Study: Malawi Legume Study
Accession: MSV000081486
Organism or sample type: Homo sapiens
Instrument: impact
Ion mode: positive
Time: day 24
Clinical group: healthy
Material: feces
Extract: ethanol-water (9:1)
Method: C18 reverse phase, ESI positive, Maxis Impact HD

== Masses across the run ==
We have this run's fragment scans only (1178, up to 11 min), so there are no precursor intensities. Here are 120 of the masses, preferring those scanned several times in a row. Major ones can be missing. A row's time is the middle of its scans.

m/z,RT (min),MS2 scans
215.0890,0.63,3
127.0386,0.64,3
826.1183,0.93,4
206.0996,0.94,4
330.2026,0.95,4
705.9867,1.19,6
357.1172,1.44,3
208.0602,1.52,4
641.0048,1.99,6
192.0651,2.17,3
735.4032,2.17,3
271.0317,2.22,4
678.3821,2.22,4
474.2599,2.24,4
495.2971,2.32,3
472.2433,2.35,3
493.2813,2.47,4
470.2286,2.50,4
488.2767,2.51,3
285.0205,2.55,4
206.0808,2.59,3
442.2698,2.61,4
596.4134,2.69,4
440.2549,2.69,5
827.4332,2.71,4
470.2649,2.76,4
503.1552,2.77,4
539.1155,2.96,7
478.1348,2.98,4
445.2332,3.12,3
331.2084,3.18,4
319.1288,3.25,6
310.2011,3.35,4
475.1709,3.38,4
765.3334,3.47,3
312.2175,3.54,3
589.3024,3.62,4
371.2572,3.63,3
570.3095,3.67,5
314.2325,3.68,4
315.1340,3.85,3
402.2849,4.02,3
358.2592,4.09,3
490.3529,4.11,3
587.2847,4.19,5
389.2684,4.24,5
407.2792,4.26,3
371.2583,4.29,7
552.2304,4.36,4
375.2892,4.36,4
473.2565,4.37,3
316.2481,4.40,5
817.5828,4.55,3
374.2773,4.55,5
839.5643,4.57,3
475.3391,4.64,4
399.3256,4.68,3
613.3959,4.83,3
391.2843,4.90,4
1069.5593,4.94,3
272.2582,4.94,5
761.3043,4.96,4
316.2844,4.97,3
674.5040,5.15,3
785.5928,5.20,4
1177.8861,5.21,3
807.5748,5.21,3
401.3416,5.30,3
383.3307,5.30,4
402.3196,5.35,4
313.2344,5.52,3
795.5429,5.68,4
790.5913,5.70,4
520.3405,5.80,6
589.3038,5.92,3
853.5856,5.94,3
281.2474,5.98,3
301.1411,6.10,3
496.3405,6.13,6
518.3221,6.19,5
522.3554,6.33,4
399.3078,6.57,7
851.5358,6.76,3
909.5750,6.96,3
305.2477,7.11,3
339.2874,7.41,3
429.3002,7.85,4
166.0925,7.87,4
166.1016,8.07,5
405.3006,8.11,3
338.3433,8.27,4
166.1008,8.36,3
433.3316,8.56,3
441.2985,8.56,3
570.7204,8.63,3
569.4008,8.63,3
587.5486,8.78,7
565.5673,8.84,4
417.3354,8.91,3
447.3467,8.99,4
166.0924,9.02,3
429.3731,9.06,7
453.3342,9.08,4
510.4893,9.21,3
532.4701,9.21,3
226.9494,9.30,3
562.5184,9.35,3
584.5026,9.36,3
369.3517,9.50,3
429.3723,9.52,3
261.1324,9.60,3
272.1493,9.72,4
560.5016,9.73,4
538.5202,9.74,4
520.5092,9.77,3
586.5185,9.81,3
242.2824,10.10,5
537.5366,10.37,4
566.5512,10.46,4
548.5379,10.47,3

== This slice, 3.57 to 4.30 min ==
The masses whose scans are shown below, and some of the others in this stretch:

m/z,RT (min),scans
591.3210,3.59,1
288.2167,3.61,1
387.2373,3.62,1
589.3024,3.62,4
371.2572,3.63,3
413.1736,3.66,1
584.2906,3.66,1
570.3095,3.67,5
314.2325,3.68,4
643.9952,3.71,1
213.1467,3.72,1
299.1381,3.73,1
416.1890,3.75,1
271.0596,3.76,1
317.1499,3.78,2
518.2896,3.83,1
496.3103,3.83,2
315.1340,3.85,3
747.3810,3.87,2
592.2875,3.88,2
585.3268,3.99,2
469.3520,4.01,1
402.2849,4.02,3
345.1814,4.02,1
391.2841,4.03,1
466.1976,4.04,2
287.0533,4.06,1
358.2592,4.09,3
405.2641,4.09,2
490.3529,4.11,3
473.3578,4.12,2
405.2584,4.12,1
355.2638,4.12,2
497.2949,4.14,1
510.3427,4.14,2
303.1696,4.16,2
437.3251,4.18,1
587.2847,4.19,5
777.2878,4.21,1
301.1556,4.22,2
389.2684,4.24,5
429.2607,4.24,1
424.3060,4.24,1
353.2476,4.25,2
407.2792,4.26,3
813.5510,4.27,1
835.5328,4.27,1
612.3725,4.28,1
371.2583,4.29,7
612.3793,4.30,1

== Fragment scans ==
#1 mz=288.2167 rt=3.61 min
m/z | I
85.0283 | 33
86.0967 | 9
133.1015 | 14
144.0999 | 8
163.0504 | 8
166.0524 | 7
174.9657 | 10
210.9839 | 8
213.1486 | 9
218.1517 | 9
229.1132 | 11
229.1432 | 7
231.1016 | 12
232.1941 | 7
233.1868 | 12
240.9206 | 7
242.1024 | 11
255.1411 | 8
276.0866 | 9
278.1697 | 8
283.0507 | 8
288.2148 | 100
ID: Neutral losses: C3H9N to 229.1432. By mass alone: 86.0967 C5H12N+, 85.0283 C4H5O2+. Often a marker: 86.0967 (leucine or isoleucine immonium); isomers are possible.

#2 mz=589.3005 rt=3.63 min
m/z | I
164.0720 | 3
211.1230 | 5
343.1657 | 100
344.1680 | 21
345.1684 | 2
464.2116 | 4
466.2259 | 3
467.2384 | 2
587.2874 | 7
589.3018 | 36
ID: Tentatively C=CC1=C(C)C(CC2=NC(=Cc3[nH]c(CC4NC(=O)C(C)=C4CC)c(C)c3CCC(=O)O)C(CCC(=O)O)=C2C)NC1=O (C33H40N4O6, [M+H]+). (p = 0.59). Class: Tetrapyrroles and derivatives.
Candidates for C33H40N4O6 [M+H]+, with the chance of each: C=CC1=C(C)C(CC2=NC(=Cc3[nH]c(CC4NC(=O)C(C)=C4CC)c(C)c3CCC(=O)O)C(CCC(=O)O)=C2C)NC1=O (59%); other (41%)
Peak assignments: 589.3018 precursor; 343.1657 C19H23N2O4+; 211.1230 C14H15N2+

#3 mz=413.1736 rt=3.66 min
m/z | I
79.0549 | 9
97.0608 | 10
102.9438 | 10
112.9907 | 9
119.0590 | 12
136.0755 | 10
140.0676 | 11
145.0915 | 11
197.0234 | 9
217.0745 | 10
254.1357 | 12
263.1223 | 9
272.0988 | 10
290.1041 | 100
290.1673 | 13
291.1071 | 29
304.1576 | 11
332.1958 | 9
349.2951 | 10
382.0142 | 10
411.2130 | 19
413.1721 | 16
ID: Ion formula probably C22H26ClN4O2+.

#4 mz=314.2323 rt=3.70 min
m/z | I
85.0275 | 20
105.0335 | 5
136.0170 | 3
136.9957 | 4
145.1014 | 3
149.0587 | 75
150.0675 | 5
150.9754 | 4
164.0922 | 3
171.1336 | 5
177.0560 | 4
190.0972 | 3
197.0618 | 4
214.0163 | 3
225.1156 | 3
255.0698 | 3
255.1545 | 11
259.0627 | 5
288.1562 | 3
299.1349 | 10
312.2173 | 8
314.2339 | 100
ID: Ion formula probably C17H32NO4+. This scan alone may not settle the call.

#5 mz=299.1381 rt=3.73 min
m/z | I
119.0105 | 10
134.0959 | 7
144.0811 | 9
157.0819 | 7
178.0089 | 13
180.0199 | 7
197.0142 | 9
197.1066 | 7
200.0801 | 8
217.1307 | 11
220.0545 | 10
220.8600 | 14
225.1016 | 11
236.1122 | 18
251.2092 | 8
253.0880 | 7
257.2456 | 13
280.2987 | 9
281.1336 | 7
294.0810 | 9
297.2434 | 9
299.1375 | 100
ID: Ion formula probably C17H19N2O3+. This scan alone may not settle the call.

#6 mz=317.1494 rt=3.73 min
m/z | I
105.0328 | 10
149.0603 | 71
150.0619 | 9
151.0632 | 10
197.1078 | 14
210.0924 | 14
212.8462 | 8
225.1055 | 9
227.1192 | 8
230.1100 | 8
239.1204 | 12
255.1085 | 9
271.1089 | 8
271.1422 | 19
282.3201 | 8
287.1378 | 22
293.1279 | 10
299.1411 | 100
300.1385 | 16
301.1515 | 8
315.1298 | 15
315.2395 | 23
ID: Ion formula probably C17H21N2O4+.

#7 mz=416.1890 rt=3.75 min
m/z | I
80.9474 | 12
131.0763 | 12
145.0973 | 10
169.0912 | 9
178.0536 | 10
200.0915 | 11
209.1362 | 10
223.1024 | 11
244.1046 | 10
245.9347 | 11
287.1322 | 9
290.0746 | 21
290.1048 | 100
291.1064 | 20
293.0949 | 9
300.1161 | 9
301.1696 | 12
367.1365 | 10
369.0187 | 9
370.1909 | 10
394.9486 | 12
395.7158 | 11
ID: By mass alone: 145.0973 C6H13N2O2+.

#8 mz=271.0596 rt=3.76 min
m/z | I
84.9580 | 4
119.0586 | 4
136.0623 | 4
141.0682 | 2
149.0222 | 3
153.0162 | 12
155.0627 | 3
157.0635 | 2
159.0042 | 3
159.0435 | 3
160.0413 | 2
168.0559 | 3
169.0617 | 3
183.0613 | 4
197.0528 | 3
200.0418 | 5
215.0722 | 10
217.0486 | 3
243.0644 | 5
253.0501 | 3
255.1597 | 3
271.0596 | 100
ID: Composition C15H11O5+; not identified further.

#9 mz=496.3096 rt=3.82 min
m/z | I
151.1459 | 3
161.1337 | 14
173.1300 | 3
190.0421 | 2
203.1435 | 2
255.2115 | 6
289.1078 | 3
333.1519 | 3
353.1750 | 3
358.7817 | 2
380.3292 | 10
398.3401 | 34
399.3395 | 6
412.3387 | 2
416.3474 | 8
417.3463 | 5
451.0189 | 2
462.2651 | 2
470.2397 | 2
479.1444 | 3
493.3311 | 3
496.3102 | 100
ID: Ion formula probably C27H46NO5S+.

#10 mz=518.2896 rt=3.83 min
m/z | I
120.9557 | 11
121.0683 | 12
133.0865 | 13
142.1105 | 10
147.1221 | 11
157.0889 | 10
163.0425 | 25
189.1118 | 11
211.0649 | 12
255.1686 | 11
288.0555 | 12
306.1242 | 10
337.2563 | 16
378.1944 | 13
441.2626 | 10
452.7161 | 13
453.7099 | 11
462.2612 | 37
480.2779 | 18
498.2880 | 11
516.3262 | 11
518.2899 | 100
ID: Ion formula probably C27H45NNaO5S+. Another ion of the same compound would help confirm this.

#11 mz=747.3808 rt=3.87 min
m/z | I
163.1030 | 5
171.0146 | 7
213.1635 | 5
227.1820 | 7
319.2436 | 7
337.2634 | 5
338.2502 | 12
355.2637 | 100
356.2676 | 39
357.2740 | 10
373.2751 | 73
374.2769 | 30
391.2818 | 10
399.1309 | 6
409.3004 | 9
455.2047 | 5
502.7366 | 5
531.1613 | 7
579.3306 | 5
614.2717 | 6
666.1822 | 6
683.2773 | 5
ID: Ion formula probably C36H59O16+. (p = 0.88). Class: Steroids and steroid derivatives. This scan alone may not settle the call.
Peak assignments: 579.3306 C35H47O7+; 373.2751 C24H37O3+; 355.2637 C24H35O2+; 213.1635 C16H21+

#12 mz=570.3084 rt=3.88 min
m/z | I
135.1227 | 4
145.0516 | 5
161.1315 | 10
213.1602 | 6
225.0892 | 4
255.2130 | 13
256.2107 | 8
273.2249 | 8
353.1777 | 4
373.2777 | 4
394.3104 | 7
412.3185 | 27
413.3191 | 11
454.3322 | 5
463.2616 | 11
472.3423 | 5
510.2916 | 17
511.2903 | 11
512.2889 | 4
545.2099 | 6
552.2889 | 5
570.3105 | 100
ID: Ion formula probably C29H48NO8S+. This scan alone may not settle the call.

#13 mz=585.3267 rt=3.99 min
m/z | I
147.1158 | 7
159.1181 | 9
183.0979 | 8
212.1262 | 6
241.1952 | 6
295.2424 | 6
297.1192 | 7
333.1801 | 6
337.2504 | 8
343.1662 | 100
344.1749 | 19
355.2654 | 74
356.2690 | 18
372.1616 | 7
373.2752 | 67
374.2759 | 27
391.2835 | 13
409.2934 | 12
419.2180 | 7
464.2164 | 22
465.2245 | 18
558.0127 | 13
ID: C30H49O11+; most likely C30H48O11 as [M+H]+. No structure assigned. Some main peaks are unassigned, so the spectrum may be mixed.

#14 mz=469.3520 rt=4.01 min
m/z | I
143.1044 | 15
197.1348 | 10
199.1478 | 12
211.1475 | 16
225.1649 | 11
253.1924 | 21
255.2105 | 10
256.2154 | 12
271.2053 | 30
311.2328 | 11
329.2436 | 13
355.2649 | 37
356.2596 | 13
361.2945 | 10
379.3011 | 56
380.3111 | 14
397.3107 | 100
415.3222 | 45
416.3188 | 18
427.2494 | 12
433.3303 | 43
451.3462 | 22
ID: C27H49O6+; most likely C27H48O6 as [M+H]+. No structure assigned. (p = 0.85). Class: Steroids and steroid derivatives.
Peak assignments: 433.3303 C27H45O4+ (loss of 2 H2O); 415.3222 C27H43O3+ (loss of 3 H2O); 397.3107 C27H41O2+; 379.3011 C27H39O+; 361.2945 C20H41O5+ (loss of C7H8O); 255.2105 C19H27+; 211.1475 C16H19+; 199.1478 C15H19+

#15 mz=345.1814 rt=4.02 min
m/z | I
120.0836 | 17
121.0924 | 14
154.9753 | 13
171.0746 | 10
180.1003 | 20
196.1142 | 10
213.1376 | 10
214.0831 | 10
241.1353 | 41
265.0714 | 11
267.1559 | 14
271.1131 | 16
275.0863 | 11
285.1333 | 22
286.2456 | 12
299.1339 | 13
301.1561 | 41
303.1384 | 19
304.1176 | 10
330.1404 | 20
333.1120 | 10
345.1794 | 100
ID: Unassigned.

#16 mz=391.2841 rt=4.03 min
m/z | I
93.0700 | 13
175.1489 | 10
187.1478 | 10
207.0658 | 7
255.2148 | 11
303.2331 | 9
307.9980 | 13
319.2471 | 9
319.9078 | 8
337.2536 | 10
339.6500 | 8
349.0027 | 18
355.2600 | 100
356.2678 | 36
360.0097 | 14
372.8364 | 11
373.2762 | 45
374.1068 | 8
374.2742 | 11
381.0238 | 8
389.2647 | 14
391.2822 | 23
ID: Composition C24H39O4+; not identified further.

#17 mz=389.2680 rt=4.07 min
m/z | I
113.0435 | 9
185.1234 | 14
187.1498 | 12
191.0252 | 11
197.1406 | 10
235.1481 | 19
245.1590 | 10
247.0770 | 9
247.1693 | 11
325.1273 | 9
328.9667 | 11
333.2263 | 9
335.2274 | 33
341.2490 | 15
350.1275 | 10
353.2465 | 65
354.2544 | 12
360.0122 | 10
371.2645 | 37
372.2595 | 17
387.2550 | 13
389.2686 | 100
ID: C24H37O4+; most likely C24H36O4 as [M+H]+. No structure assigned.

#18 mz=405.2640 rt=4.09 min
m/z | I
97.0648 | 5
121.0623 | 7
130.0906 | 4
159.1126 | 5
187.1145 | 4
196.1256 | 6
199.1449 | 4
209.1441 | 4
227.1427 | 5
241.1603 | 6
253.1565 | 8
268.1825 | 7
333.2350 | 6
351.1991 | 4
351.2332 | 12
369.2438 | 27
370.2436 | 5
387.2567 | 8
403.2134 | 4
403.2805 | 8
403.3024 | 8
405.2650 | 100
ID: C24H37O5+; most likely C24H36O5 as [M+H]+. No structure assigned.

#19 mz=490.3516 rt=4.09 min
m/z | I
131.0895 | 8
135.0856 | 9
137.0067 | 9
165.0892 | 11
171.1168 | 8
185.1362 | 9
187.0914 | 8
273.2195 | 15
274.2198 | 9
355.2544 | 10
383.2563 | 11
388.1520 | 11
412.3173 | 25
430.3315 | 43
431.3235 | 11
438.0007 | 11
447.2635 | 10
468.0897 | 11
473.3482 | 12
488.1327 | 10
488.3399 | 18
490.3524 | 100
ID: Ion formula probably C29H48NO5+.

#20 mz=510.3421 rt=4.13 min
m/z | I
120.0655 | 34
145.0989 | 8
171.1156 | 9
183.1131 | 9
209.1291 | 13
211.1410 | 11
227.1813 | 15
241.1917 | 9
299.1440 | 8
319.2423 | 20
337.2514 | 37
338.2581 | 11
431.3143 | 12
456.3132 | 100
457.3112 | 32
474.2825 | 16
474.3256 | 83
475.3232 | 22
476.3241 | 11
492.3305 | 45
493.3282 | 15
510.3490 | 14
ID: Composition C28H48NO7+; not identified further. This scan alone may not settle the call.

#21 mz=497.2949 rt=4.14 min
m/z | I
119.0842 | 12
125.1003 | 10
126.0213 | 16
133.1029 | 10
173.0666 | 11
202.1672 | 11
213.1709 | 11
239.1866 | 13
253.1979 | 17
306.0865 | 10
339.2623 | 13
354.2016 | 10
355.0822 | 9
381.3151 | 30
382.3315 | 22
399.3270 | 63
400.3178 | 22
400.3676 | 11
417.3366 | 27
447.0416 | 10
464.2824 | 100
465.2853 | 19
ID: Composition C27H45O6S+; not identified further. This scan alone may not settle the call. Some main peaks are unassigned, so the spectrum may be mixed.

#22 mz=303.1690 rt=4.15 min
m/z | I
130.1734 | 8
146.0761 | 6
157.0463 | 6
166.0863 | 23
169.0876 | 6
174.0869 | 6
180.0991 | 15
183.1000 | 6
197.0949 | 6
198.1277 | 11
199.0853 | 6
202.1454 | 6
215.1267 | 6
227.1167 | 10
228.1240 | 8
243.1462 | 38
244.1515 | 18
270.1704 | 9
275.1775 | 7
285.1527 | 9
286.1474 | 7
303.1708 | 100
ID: Composition C17H23N2O3+; not identified further. This scan alone may not settle the call.

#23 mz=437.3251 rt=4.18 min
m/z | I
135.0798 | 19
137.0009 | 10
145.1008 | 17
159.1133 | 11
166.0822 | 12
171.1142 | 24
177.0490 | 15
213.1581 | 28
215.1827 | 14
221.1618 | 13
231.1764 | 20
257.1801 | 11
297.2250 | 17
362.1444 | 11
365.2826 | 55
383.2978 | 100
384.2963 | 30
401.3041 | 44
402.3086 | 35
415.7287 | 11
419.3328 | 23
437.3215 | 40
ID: Ion formula probably C26H45O5+.

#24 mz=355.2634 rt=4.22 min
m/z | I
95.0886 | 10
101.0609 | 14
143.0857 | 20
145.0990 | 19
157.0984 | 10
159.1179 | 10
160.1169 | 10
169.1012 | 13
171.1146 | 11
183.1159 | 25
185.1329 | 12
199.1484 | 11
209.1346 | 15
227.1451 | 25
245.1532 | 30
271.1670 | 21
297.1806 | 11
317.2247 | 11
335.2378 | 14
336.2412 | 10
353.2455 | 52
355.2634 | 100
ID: Composition C24H35O2+; not identified further. This scan alone may not settle the call.

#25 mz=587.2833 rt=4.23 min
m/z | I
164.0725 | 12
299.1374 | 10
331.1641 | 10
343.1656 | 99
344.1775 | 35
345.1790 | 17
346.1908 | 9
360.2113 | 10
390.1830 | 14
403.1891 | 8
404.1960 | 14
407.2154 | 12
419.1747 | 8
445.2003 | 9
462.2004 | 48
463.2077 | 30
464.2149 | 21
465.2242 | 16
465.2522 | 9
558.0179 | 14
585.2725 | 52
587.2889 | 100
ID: C33H39N4O6+; most likely C33H38N4O6 as [M+H]+. No structure assigned.

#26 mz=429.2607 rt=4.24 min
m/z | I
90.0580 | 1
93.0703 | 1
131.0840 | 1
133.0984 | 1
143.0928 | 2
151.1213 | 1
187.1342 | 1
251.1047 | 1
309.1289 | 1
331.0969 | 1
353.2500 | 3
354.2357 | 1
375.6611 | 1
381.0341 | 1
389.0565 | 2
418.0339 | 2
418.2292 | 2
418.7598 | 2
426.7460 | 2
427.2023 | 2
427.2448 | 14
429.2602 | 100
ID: Ion formula probably C24H38NaO5+.

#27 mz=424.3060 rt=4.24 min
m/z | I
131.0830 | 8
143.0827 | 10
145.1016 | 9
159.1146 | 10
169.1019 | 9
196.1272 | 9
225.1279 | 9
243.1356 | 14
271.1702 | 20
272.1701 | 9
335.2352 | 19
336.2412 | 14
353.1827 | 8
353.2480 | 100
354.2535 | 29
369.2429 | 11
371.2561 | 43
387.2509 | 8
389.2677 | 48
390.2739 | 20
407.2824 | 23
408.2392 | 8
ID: Composition C24H42NO5+; not identified further. This scan alone may not settle the call.

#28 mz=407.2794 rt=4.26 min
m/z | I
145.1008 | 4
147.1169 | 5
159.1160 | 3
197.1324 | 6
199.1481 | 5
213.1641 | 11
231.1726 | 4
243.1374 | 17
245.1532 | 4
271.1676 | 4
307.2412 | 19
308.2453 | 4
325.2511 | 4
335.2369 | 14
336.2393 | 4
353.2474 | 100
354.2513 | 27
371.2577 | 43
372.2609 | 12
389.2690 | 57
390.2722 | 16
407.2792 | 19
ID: Tentative: 3-alpha-7-beta-12-keto (C24H38O5, [M+H]+), CC(CCC(=O)O)C1CCC2C3C(O)CC4CC(O)CCC4(C)C3CC(=O)C12C, or a close isomer. Belongs to Lipids and lipid-like molecules > Steroids and steroid derivatives.
Peak assignments: 407.2792 precursor; 389.2690 C24H37O4+ (loss of H2O); 371.2577 C24H35O3+ (loss of 2 H2O); 353.2474 C24H33O2+ (loss of 3 H2O); 335.2369 C24H31O+; 307.2412 C23H31+; 245.1532 C16H21O2+ (loss of C8H18O3); 213.1641 C16H21+ (loss of C8H18O5); 199.1481 C15H19+; 197.1324 C15H17+; 159.1160 C12H15+; 147.1169 C11H15+; 145.1008 C11H13+

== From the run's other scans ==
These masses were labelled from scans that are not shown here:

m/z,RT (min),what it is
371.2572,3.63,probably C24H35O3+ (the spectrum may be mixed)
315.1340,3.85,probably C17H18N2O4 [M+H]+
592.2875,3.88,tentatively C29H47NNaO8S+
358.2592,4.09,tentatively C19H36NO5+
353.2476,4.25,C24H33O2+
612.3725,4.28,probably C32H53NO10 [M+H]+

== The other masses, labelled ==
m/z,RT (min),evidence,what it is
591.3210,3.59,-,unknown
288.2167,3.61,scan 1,unknown
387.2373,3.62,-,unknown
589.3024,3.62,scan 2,"tentatively C=CC1=C(C)C(CC2=NC(=Cc3[nH]c(CC4NC(=O)C(C)=C4CC)c(C)c3CCC(=O)O)C(CCC(=O)O)=C2C)NC1=O, C33H40N4O6 [M+H]+"
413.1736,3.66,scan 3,tentatively C22H26ClN4O2+
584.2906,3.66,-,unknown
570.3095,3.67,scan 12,tentatively C29H48NO8S+
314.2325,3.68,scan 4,tentatively C17H32NO4+
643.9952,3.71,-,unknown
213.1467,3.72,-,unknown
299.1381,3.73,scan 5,tentatively C17H19N2O3+
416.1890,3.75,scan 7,unknown
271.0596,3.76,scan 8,probably C15H11O5+
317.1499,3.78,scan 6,tentatively C17H21N2O4+
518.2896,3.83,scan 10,tentatively C27H45NNaO5S+
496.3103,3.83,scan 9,tentatively C27H46NO5S+
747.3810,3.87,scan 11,tentatively C36H59O16+
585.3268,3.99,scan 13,probably C30H48O11 [M+H]+ (the spectrum may be mixed)
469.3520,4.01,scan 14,probably C27H48O6 [M+H]+
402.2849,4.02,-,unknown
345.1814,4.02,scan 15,unknown
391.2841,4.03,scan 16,probably C24H39O4+
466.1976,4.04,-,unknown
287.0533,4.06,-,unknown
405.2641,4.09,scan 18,probably C24H36O5 [M+H]+
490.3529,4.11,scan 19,tentatively C29H48NO5+
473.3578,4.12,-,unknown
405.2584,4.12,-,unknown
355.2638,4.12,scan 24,probably C24H35O2+
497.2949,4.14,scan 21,probably C27H45O6S+ (the spectrum may be mixed)
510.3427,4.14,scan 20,probably C28H48NO7+
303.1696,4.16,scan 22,probably C17H23N2O3+
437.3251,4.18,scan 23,tentatively C26H45O5+
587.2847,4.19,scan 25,probably C33H38N4O6 [M+H]+
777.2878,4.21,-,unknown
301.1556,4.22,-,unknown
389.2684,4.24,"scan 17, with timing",probably [M+H-H2O]+ of the molecule that gives 407.2792 (tentatively 3-alpha-7-beta-12-keto or an isomer)
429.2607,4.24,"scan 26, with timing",probably [M+Na]+ of the molecule that gives 407.2792 (tentatively 3-alpha-7-beta-12-keto or an isomer)
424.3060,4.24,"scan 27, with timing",probably [M+NH4]+ of the molecule that gives 407.2792 (tentatively 3-alpha-7-beta-12-keto or an isomer)
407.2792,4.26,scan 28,"tentatively 3-alpha-7-beta-12-keto or an isomer, C24H38O5 [M+H]+"
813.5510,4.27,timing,probably [2M+H]+ of the molecule that gives 407.2792 (tentatively 3-alpha-7-beta-12-keto or an isomer)
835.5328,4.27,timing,probably [2M+Na]+ of the molecule that gives 407.2792 (tentatively 3-alpha-7-beta-12-keto or an isomer)
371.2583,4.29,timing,probably [M+H-2H2O]+ of the molecule that gives 407.2792 (tentatively 3-alpha-7-beta-12-keto or an isomer)
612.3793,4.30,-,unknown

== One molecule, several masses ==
- At 4.26 min, 7 masses probably come from one molecule, tentatively 3-alpha-7-beta-12-keto or an isomer (C24H38O5): 407.2792 [M+H]+, 429.2607 [M+Na]+, 424.3060 [M+NH4]+, 389.2684 [M+H-H2O]+, 371.2583 [M+H-2H2O]+, 813.5510 [2M+H]+ and 835.5328 [2M+Na]+.